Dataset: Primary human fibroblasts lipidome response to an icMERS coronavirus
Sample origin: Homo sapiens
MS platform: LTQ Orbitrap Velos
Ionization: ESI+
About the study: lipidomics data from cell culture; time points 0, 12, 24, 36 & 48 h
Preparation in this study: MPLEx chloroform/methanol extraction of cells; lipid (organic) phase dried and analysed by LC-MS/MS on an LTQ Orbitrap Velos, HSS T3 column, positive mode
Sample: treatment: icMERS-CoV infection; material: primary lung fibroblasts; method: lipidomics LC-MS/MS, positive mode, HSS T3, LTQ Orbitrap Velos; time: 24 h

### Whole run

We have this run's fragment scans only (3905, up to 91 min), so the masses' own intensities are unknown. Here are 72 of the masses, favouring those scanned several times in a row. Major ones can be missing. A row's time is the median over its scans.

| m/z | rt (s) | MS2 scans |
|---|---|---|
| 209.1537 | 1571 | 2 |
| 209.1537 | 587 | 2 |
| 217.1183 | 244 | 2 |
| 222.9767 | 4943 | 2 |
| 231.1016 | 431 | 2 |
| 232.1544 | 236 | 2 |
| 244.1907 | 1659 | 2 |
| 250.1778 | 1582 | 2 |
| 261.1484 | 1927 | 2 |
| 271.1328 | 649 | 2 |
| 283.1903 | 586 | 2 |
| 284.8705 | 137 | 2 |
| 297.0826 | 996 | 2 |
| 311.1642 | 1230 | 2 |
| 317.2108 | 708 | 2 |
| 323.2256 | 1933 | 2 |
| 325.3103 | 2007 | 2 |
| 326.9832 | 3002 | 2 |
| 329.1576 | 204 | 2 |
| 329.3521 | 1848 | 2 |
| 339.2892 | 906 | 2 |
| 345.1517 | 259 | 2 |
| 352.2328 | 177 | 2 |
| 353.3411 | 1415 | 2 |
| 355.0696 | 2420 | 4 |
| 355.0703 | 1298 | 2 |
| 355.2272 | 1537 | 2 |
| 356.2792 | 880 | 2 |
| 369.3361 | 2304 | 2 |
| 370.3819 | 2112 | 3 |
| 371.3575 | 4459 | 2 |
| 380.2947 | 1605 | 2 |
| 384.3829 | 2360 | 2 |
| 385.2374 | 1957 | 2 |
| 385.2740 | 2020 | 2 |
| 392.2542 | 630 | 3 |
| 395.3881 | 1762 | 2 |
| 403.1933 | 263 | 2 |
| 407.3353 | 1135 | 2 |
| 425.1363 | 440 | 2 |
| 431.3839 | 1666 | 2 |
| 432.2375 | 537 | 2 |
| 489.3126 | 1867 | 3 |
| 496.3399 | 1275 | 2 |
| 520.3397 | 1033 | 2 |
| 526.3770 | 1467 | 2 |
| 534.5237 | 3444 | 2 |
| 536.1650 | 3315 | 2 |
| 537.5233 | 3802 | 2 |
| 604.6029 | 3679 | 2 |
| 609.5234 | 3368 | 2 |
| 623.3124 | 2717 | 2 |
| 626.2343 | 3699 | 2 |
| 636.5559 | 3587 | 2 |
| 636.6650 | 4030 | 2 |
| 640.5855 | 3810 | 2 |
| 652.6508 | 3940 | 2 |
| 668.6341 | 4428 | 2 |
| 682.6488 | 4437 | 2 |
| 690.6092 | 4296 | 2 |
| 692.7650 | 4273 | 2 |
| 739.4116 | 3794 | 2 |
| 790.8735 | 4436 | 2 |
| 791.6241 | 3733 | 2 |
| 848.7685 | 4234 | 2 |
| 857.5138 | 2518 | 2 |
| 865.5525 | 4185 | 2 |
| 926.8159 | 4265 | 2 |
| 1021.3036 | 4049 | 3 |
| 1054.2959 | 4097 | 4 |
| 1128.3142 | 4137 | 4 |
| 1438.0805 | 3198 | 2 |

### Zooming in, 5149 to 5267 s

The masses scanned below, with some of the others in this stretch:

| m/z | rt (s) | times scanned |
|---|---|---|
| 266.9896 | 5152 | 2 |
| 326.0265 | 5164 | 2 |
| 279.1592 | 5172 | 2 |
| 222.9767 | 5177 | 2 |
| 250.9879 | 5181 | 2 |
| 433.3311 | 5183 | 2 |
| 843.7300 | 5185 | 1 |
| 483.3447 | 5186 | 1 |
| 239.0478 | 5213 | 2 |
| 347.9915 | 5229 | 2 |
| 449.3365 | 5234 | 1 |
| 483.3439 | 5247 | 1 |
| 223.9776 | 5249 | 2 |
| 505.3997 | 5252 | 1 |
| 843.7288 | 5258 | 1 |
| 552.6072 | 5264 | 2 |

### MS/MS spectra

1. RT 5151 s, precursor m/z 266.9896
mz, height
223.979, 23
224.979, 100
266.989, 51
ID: Reads as inorganic or metal-containing ion. (p = 0.80)

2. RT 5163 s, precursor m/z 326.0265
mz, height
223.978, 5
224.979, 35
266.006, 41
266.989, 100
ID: Neutral losses: C2H4O2 to 266.006. Candidate ion formulas, none certain: C12H12N3O4S2+ 0.78. The first would be C12H11N3O4S2 as [M+H]+. If C12H12N3O4S2+: assigned ions: 266.989 C10H7N2O3S2+, 266.006 C10H8N3O2S2+, 224.979 C8H5N2O2S2+, 223.978 C4H6N3O4S2+.

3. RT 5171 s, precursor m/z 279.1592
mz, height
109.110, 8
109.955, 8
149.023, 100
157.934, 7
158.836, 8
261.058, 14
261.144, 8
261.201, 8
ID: C16H23O4+; most likely C16H22O4 as [M+H]+. No structure assigned. (p = 0.88). Likely class: Benzene and substituted derivatives.
Peak formulas, by exact mass: 149.023 C8H5O3+

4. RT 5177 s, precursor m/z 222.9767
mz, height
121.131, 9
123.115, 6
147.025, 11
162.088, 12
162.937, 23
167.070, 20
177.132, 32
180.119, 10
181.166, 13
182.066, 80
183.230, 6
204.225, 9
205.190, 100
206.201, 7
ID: Reads as inorganic or metal-containing ion. A better scan would help confirm this. (p = 0.78)

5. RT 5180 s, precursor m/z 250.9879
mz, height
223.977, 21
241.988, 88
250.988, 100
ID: Reads as inorganic or metal-containing ion. (p = 0.80)

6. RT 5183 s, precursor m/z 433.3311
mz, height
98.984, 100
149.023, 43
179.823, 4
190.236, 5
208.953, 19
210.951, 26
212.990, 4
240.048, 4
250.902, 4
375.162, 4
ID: Tentative composition C27H45O4+. A better scan would help confirm this. Much of the strong signal is not assigned to this ion.

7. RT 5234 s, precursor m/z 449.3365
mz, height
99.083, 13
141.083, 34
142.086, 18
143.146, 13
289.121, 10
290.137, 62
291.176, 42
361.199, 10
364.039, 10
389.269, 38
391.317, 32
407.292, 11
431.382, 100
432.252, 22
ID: Low-mass fragments fit 142.086 C7H12NO2+.

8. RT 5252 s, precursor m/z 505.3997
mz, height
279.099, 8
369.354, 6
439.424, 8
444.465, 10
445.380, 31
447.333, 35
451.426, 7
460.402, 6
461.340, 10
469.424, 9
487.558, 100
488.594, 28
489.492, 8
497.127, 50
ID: Neutral losses: C2H4O2 to 445.380.

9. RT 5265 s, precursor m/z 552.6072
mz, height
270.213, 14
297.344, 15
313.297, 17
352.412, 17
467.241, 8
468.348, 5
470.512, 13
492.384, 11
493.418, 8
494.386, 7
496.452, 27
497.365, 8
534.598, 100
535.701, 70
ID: Tentative composition C37H78NO+.

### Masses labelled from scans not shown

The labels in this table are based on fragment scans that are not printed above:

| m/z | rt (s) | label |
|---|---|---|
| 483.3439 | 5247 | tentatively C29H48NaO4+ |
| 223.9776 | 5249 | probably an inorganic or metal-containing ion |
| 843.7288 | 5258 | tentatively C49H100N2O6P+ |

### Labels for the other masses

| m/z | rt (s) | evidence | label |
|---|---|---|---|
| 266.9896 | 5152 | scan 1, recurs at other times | probably an inorganic or metal-containing ion (perhaps background, or a peak's tail) |
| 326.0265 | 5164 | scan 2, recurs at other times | unknown (perhaps background, or a peak's tail) |
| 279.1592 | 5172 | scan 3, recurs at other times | probably C16H22O4 [M+H]+ (perhaps background, or a peak's tail) |
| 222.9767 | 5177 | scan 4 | probably an inorganic or metal-containing ion |
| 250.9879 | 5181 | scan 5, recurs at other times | probably an inorganic or metal-containing ion (perhaps background, or a peak's tail) |
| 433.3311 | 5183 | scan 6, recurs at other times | tentatively C27H45O4+ (the spectrum may be mixed) (perhaps background, or a peak's tail) |
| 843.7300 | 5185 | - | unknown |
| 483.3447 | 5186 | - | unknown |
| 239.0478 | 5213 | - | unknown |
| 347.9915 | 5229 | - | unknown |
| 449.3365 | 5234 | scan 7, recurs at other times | unknown (perhaps background, or a peak's tail) |
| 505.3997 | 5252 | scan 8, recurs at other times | unknown (perhaps background, or a peak's tail) |
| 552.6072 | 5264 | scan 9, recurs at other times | tentatively C37H78NO+ (perhaps background, or a peak's tail) |